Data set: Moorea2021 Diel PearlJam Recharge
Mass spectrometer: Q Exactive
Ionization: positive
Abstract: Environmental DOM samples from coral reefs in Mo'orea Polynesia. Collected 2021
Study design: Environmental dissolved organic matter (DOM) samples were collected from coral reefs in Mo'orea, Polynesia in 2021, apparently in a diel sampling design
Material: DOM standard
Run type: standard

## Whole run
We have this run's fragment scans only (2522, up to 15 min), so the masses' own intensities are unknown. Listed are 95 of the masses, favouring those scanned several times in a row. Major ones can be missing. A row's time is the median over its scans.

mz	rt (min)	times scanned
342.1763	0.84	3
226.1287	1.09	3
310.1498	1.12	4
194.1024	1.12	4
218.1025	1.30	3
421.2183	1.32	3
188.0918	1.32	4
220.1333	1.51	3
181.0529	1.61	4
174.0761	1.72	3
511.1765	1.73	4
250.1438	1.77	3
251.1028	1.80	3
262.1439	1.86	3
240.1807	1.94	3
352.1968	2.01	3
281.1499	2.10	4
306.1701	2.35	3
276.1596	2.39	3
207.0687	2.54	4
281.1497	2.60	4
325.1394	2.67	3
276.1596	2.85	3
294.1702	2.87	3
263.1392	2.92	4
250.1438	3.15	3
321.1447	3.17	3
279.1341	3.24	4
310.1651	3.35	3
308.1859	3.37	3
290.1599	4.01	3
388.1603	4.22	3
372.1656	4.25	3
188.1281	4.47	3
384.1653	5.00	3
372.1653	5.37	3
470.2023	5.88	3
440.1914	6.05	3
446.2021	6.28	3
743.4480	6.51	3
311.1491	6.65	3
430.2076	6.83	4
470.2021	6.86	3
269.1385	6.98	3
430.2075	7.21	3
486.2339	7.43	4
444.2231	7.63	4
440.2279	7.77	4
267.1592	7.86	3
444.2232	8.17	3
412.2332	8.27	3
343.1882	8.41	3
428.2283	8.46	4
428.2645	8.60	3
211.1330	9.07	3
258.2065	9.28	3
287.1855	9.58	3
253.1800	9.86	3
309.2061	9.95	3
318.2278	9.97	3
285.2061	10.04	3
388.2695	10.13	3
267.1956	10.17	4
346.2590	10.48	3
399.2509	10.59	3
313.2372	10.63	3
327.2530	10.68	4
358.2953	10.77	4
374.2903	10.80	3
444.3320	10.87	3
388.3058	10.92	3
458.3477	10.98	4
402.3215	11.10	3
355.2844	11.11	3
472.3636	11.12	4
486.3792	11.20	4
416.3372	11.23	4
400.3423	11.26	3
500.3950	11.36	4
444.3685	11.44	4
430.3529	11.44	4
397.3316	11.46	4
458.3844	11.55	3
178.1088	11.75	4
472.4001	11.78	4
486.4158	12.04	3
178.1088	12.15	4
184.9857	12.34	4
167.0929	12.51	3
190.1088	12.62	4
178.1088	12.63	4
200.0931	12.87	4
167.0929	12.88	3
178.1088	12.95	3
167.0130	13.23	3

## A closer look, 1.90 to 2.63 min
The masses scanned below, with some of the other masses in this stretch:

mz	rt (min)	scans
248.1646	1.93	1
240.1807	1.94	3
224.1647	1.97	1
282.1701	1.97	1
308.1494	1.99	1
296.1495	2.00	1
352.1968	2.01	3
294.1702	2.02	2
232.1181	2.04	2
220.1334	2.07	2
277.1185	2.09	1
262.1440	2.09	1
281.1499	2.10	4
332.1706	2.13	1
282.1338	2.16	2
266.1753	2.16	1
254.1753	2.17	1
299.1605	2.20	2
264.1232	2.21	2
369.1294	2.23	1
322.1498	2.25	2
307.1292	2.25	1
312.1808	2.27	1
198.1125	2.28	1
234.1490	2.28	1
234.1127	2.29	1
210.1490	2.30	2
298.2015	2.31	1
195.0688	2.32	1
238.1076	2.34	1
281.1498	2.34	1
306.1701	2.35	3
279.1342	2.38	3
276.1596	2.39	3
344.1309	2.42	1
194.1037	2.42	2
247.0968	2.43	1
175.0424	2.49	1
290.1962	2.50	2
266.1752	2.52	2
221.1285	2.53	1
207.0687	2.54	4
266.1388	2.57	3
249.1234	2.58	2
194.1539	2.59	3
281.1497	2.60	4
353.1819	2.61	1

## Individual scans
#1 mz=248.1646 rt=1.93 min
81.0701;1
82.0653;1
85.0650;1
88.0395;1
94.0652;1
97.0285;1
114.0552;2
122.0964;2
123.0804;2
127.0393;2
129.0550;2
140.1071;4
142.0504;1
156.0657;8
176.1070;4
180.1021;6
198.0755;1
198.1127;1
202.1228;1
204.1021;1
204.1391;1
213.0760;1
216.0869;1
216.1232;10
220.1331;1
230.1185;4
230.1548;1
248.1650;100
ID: Tentative composition C15H22NO2+.

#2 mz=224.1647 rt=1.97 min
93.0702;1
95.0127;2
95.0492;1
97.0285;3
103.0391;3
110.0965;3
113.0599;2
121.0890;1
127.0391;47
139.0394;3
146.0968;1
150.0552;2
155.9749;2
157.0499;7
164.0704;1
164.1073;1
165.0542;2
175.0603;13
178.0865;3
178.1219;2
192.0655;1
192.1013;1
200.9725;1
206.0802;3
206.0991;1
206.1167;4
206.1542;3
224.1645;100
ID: The ion is C13H22NO2+. A better scan would help confirm this.

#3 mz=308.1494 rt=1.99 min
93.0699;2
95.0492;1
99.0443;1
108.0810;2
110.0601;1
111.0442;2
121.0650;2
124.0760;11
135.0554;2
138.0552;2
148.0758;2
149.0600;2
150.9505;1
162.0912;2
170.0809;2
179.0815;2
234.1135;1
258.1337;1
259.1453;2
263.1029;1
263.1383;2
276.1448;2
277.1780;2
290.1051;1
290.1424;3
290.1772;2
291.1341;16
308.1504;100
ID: Tentative composition C16H22NO5+. This spectrum alone may not be enough to confirm it.

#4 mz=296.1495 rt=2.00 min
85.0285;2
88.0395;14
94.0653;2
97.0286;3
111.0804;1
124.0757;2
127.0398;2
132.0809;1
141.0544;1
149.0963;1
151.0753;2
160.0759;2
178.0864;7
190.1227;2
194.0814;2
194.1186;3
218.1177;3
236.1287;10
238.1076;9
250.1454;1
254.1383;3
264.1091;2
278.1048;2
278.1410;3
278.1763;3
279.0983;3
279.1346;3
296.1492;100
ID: The ion is C15H22NO5+. (p = 0.99).
Assigned peaks:
m/z 296.1492 C15H22NO5+ (precursor)
m/z 254.1383 C13H20NO4+ (loss of C2H2O)
m/z 238.1076 C12H16NO4+ (loss of C3H6O)
m/z 236.1287 C13H18NO3+ (loss of C2H4O2)
m/z 218.1177 C13H16NO2+ (loss of C2H6O3)
m/z 194.1186 C11H16NO2+
m/z 194.0814 C10H12NO3+
m/z 190.1227 C12H16NO+
m/z 178.0864 C10H12NO2+
m/z 160.0759 C10H10NO+
m/z 151.0753 C9H11O2+
m/z 149.0963 C10H13O+
m/z 141.0544 C7H9O3+
m/z 132.0809 C9H10N+
m/z 127.0398 C6H7O3+
m/z 124.0757 C7H10NO+
m/z 111.0804 C7H11O+
m/z 97.0286 C5H5O2+
m/z 94.0653 C6H8N+
m/z 88.0395 C3H6NO2+
m/z 85.0285 C4H5O2+

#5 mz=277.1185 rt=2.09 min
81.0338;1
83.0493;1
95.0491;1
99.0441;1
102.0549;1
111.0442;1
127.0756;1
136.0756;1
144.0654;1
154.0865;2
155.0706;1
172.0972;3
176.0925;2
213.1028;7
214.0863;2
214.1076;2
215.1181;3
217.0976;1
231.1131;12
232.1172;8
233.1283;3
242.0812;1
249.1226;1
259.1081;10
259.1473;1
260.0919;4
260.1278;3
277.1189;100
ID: The ion is C14H17N2O4+. (p = 1.00).
Assigned peaks:
m/z 277.1189 C14H17N2O4+ (precursor)
m/z 260.0919 C14H14NO4+ (loss of NH3)
m/z 259.1081 C14H15N2O3+ (loss of H2O)
m/z 242.0812 C14H12NO3+ (loss of H2O + NH3)
m/z 233.1283 C13H17N2O2+ (loss of CO2)
m/z 231.1131 C13H15N2O2+ (loss of CH2O2)
m/z 217.0976 C12H13N2O2+ (loss of C2H4O2)
m/z 215.1181 C13H15N2O+ (loss of CH2O3)
m/z 214.0863 C13H12NO2+ (loss of CH5NO2)
m/z 213.1028 C13H13N2O+ (loss of CH2O2 + H2O)
m/z 172.0972 C8H14NO3+
m/z 155.0706 C8H11O3+
m/z 154.0865 C8H12NO2+
m/z 144.0654 C6H10NO3+
m/z 136.0756 C8H10NO+
m/z 127.0756 C7H11O2+
m/z 111.0442 C6H7O2+
m/z 102.0549 C4H8NO2+
m/z 99.0441 C5H7O2+
m/z 95.0491 C6H7O+
m/z 83.0493 C5H7O+
m/z 81.0338 C5H5O+

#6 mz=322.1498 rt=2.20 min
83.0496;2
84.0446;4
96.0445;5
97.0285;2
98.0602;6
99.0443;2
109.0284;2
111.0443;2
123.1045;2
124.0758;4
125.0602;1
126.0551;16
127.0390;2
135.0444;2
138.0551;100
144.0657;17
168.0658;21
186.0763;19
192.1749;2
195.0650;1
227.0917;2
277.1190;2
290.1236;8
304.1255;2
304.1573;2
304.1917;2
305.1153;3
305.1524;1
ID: Ion C13H24NO8+, likely [M+H]+ of C13H23NO8; structure open. (p = 0.98). Likely class: Organooxygen compounds.
Assigned peaks:
m/z 290.1236 C12H20NO7+ (loss of CH4O)
m/z 186.0763 C8H12NO4+
m/z 168.0658 C8H10NO3+
m/z 144.0657 C6H10NO3+
m/z 138.0551 C7H8NO2+
m/z 126.0551 C6H8NO2+
m/z 124.0758 C7H10NO+
m/z 98.0602 C5H8NO+
m/z 96.0445 C5H6NO+
m/z 84.0446 C4H6NO+

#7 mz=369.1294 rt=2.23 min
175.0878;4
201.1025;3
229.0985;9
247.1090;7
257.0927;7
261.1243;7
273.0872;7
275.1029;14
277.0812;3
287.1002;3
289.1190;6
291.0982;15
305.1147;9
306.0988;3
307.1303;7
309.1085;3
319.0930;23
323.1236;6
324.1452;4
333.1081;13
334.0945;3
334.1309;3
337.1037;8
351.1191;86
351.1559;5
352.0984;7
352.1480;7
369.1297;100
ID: Ion C16H21N2O8+, likely [M+H]+ of C16H20N2O8; structure open. (p = 0.84).
Assigned peaks:
m/z 369.1297 C16H21N2O8+ (precursor)
m/z 351.1191 C16H19N2O7+ (loss of H2O)
m/z 337.1037 C15H17N2O7+ (loss of CH4O)
m/z 333.1081 C16H17N2O6+ (loss of 2 H2O)
m/z 323.1236 C15H19N2O6+ (loss of CH2O2)
m/z 319.0930 C15H15N2O6+
m/z 291.0982 C14H15N2O5+ (loss of C2H6O3)
m/z 289.1190 C15H17N2O4+ (loss of CH4O4)
m/z 275.1029 C14H15N2O4+ (loss of C2H6O4)
m/z 273.0872 C14H13N2O4+
m/z 261.1243 C14H17N2O3+
m/z 257.0927 C14H13N2O3+
m/z 247.1090 C13H15N2O3+
m/z 175.0878 C10H11N2O+

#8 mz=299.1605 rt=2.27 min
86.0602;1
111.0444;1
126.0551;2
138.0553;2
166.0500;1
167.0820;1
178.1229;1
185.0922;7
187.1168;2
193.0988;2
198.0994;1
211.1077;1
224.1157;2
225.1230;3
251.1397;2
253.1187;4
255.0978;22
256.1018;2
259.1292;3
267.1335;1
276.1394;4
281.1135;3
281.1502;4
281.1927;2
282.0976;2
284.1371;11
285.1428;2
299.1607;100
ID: Ion C14H23N2O5+, likely [M+H]+ of C14H22N2O5; structure open. (p = 0.71).
Assigned peaks:
m/z 299.1607 C14H23N2O5+ (precursor)
m/z 284.1371 C13H20N2O5+•
m/z 281.1502 C14H21N2O4+ (loss of H2O)
m/z 267.1335 C13H19N2O4+ (loss of CH4O)
m/z 259.1292 C11H19N2O5+ (loss of C3H4)
m/z 255.0978 C11H15N2O5+ (loss of C3H8)
m/z 253.1187 C12H17N2O4+ (loss of C2H6O)
m/z 251.1397 C13H19N2O3+ (loss of CH4O2)
m/z 225.1230 C11H17N2O3+ (loss of C3H6O2)
m/z 224.1157 C11H16N2O3+•
m/z 211.1077 C10H15N2O3+ (loss of C4H8O2)
m/z 185.0922 C8H13N2O3+
m/z 178.1229 C11H16NO+
m/z 167.0820 C8H11N2O2+
m/z 166.0500 C8H8NO3+
m/z 138.0553 C7H8NO2+
m/z 126.0551 C6H8NO2+
m/z 111.0444 C6H7O2+
m/z 86.0602 C4H8NO+

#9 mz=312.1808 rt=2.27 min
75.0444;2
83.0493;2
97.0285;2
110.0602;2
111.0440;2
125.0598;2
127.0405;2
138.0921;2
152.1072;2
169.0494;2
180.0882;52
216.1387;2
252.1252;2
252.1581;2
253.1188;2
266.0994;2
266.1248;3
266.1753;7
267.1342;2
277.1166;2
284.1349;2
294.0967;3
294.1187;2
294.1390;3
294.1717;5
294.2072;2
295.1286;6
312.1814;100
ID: Tentative composition C16H26NO5+. This ion alone may not settle the call.

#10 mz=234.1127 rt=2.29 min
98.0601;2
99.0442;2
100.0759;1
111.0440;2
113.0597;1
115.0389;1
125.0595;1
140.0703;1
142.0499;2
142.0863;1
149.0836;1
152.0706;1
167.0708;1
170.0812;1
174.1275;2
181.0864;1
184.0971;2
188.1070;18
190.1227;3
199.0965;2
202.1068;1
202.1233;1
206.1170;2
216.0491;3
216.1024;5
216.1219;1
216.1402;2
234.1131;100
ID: The ion is C13H16NO3+. (p = 1.00).
Assigned peaks:
m/z 234.1131 C13H16NO3+ (precursor)
m/z 216.1024 C13H14NO2+ (loss of H2O)
m/z 206.1170 C12H16NO2+ (loss of CO)
m/z 190.1227 C12H16NO+ (loss of CO2)
m/z 188.1070 C12H14NO+ (loss of CH2O2)
m/z 184.0971 C9H14NO3+ (loss of C4H2)
m/z 181.0864 C10H13O3+ (loss of C3H3N)
m/z 170.0812 C8H12NO3+ (loss of C5H4)
m/z 167.0708 C9H11O3+ (loss of C4H5N)
m/z 152.0706 C8H10NO2+ (loss of C5H6O)
m/z 142.0863 C7H12NO2+ (loss of C6H4O)
m/z 142.0499 C6H8NO3+ (loss of C7H8)
m/z 140.0703 C7H10NO2+ (loss of C6H6O)
m/z 125.0595 C7H9O2+
m/z 115.0389 C5H7O3+
m/z 113.0597 C6H9O2+
m/z 111.0440 C6H7O2+
m/z 100.0759 C5H10NO+
m/z 99.0442 C5H7O2+
m/z 98.0601 C5H8NO+

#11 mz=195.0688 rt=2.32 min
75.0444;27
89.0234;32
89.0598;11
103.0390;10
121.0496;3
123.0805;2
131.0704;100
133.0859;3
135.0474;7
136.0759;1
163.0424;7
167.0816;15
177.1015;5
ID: Ion C7H15O4S+, likely [M+H]+ of C7H14O4S; structure open. (p = 0.83).
Assigned peaks:
m/z 163.0424 C6H11O3S+ (loss of CH4O)
m/z 135.0474 C5H11O2S+ (loss of C2H4O2)
m/z 131.0704 C6H11O3+ (loss of CH4OS)
m/z 103.0390 C4H7O3+ (loss of C3H8OS)
m/z 89.0598 C4H9O2+
m/z 89.0234 C3H5O3+
m/z 75.0444 C3H7O2+

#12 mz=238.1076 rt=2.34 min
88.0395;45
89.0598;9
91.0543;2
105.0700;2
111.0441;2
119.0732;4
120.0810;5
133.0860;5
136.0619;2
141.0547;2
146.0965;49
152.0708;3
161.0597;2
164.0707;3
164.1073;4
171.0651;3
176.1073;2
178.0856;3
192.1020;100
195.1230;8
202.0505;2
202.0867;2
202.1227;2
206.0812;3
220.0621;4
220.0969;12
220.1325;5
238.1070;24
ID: C12H15NO4, [M+H]+: CC(NC(Cc1ccccc1)C(=O)O)C(=O)O or an isomer (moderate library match).
Assigned peaks:
m/z 238.1070 C12H16NO4+ (precursor)
m/z 192.1020 C11H14NO2+ (loss of CH2O2)
m/z 164.1073 C10H14NO+ (loss of C2H2O3)
m/z 146.0965 C10H12N+ (loss of C2H4O4)
m/z 120.0810 C8H10N+
m/z 105.0700 C8H9+

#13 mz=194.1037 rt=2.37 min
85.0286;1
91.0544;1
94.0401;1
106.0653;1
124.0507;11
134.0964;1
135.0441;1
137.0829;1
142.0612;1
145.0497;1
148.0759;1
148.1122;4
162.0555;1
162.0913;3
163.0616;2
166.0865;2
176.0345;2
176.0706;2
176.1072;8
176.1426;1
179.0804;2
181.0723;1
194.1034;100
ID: Ion C8H12N5O+, likely [M+H]+ of C8H11N5O; structure open.

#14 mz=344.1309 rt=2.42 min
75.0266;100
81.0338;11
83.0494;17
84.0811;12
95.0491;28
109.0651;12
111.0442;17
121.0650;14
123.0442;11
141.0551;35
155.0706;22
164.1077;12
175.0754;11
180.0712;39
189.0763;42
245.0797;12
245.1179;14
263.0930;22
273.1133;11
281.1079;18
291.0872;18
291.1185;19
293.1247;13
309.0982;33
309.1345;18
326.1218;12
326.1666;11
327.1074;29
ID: By mass alone: 155.0706 C8H11O3+, 141.0551 C7H9O3+, 123.0442 C7H7O2+, 121.0650 C8H9O+, 111.0442 C6H7O2+, 109.0651 C7H9O+, 95.0491 C6H7O+, 84.0811 C5H10N+, 83.0494 C5H7O+, 81.0338 C5H5O+.

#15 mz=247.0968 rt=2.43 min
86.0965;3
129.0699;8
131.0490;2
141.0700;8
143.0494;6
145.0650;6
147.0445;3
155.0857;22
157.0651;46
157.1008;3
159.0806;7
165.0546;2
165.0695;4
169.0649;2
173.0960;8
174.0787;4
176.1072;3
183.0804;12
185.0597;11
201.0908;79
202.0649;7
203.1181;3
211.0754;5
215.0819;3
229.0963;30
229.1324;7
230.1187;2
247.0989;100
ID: Precursor loses CH2O2 to 201.0908, CH2O2 + H2O to 183.0804, C2H2O3 to 173.0960. By mass alone: 155.0857 C12H11+, 141.0700 C11H9+, 129.0699 C10H9+.

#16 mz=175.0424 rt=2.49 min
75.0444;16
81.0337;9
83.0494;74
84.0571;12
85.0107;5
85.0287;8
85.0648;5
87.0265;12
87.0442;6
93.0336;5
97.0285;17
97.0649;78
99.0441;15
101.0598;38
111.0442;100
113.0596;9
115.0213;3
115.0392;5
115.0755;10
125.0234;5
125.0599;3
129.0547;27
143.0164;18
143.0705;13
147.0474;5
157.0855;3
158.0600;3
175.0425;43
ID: Tentative composition C7H11O3S+. (p = 0.81).
Assigned peaks:
m/z 175.0425 C7H11O3S+ (precursor)
m/z 147.0474 C6H11O2S+ (loss of CO)
m/z 143.0705 C7H11O3+ (loss of S)
m/z 143.0164 C6H7O2S+ (loss of CH4O)
m/z 129.0547 C6H9O3+ (loss of CH2S)
m/z 125.0234 C6H5O3+
m/z 115.0755 C6H11O2+ (loss of COS)
m/z 115.0392 C5H7O3+ (loss of C2H4S)
m/z 113.0596 C6H9O2+ (loss of CH2OS)
m/z 111.0442 C6H7O2+ (loss of CH4OS)
m/z 101.0598 C5H9O2+ (loss of C2H2OS)
m/z 99.0441 C5H7O2+ (loss of C2H4OS)
m/z 97.0649 C6H9O+ (loss of CH2O2S)
m/z 97.0285 C5H5O2+ (loss of C2H6OS)
m/z 93.0336 C6H5O+
m/z 87.0442 C4H7O2+ (loss of C3H4OS)
m/z 87.0265 C4H7S+ (loss of C3H4O3)
m/z 85.0648 C5H9O+ (loss of C2H2O2S)
m/z 85.0287 C4H5O2+ (loss of C3H6OS)
m/z 85.0107 C4H5S+ (loss of C3H6O3)
m/z 83.0494 C5H7O+ (loss of C2H4O2S)
m/z 81.0337 C5H5O+ (loss of C2H6O2S)
m/z 75.0444 C3H7O2+ (loss of C4H4OS)

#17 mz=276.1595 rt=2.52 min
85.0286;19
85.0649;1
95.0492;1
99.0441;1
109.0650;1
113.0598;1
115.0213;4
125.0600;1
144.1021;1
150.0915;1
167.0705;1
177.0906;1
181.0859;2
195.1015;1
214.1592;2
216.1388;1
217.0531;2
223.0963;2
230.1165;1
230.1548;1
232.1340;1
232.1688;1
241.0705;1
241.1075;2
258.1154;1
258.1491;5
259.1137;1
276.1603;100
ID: Tentative composition C16H22NO3+. (p = 0.81).
Assigned peaks:
m/z 276.1603 C16H22NO3+ (precursor)
m/z 258.1491 C16H20NO2+ (loss of H2O)
m/z 230.1548 C15H20NO+ (loss of CH2O2)
m/z 216.1388 C14H18NO+ (loss of C2H4O2)
m/z 214.1592 C15H20N+ (loss of CH2O3)
m/z 195.1015 C11H15O3+ (loss of C5H7N)
m/z 181.0859 C10H13O3+ (loss of C6H9N)
m/z 113.0598 C6H9O2+
m/z 85.0286 C4H5O2+

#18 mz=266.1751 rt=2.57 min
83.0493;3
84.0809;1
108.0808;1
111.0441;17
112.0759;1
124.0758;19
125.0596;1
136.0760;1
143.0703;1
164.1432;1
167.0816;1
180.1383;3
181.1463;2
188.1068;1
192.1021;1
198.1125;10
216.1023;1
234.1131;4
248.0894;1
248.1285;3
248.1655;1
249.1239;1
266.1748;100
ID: The ion is C15H24NO3+. (p = 0.99).
Assigned peaks:
m/z 266.1748 C15H24NO3+ (precursor)
m/z 248.1655 C15H22NO2+ (loss of H2O)
m/z 198.1125 C10H16NO3+ (loss of C5H8)
m/z 192.1021 C11H14NO2+ (loss of C4H10O)
m/z 188.1068 C12H14NO+
m/z 180.1383 C11H18NO+ (loss of C4H6O2)
m/z 124.0758 C7H10NO+
m/z 111.0441 C6H7O2+
m/z 108.0808 C7H10N+
m/z 83.0493 C5H7O+

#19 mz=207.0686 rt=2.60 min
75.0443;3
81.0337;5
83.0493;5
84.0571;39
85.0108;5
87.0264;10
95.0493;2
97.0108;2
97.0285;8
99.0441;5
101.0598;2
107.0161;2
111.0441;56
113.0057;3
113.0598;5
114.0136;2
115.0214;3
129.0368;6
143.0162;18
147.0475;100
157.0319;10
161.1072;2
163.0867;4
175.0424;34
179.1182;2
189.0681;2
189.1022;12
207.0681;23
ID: Ion C8H15O4S+, likely [M+H]+ of C8H14O4S; structure open. (p = 0.89).
Assigned peaks:
m/z 207.0681 C8H15O4S+ (precursor)
m/z 175.0424 C7H11O3S+ (loss of CH4O)
m/z 157.0319 C7H9O2S+
m/z 147.0475 C6H11O2S+ (loss of C2H4O2)
m/z 143.0162 C6H7O2S+
m/z 129.0368 C6H9OS+ (loss of C2H6O3)
m/z 113.0598 C6H9O2+ (loss of C2H6O2S)
m/z 111.0441 C6H7O2+
m/z 99.0441 C5H7O2+
m/z 97.0285 C5H5O2+
m/z 87.0264 C4H7S+
m/z 85.0108 C4H5S+
m/z 83.0493 C5H7O+
m/z 81.0337 C5H5O+

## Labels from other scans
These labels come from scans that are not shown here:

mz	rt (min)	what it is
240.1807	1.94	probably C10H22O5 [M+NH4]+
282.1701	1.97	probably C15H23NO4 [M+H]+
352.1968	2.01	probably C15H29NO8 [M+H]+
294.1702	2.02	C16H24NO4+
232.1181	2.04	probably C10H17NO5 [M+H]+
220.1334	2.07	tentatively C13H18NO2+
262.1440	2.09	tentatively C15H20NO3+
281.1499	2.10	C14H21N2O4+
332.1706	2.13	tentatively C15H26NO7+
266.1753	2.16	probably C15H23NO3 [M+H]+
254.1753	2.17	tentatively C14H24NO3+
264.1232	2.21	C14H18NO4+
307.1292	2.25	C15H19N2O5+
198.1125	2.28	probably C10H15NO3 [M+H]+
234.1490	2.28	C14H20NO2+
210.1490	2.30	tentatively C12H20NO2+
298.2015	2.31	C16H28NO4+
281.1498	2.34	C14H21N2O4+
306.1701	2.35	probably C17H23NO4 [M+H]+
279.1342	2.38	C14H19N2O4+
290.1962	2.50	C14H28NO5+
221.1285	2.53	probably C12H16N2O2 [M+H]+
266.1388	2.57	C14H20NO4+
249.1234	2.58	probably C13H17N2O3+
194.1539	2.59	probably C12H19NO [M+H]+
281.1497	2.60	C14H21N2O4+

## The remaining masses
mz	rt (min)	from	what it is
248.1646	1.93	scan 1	tentatively C15H22NO2+
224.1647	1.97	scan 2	probably C13H22NO2+
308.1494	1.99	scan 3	tentatively C16H22NO5+
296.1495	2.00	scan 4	C15H22NO5+
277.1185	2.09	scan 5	C14H17N2O4+
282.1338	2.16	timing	probably [M+H-NH3]+ of the molecule that gives 299.1605 (C14H22N2O5)
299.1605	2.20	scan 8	probably C14H22N2O5 [M+H]+
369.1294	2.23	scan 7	probably C16H20N2O8 [M+H]+
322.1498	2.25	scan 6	probably C13H23NO8 [M+H]+
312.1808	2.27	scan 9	tentatively C16H26NO5+
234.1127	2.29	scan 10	C13H16NO3+
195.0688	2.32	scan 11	probably C7H14O4S [M+H]+
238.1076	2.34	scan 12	tentatively CC(NC(Cc1ccccc1)C(=O)O)C(=O)O or an isomer, C12H15NO4 [M+H]+
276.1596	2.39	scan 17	tentatively C16H22NO3+
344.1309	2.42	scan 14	unknown
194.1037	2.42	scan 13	probably C8H11N5O [M+H]+
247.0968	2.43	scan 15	unknown
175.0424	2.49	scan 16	tentatively C7H11O3S+
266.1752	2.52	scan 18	C15H24NO3+
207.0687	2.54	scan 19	probably C8H14O4S [M+H]+
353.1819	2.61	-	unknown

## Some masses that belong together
- At 2.20 min, 2 masses probably come from one molecule, C14H22N2O5: 299.1605 [M+H]+ and 282.1338 [M+H-NH3]+.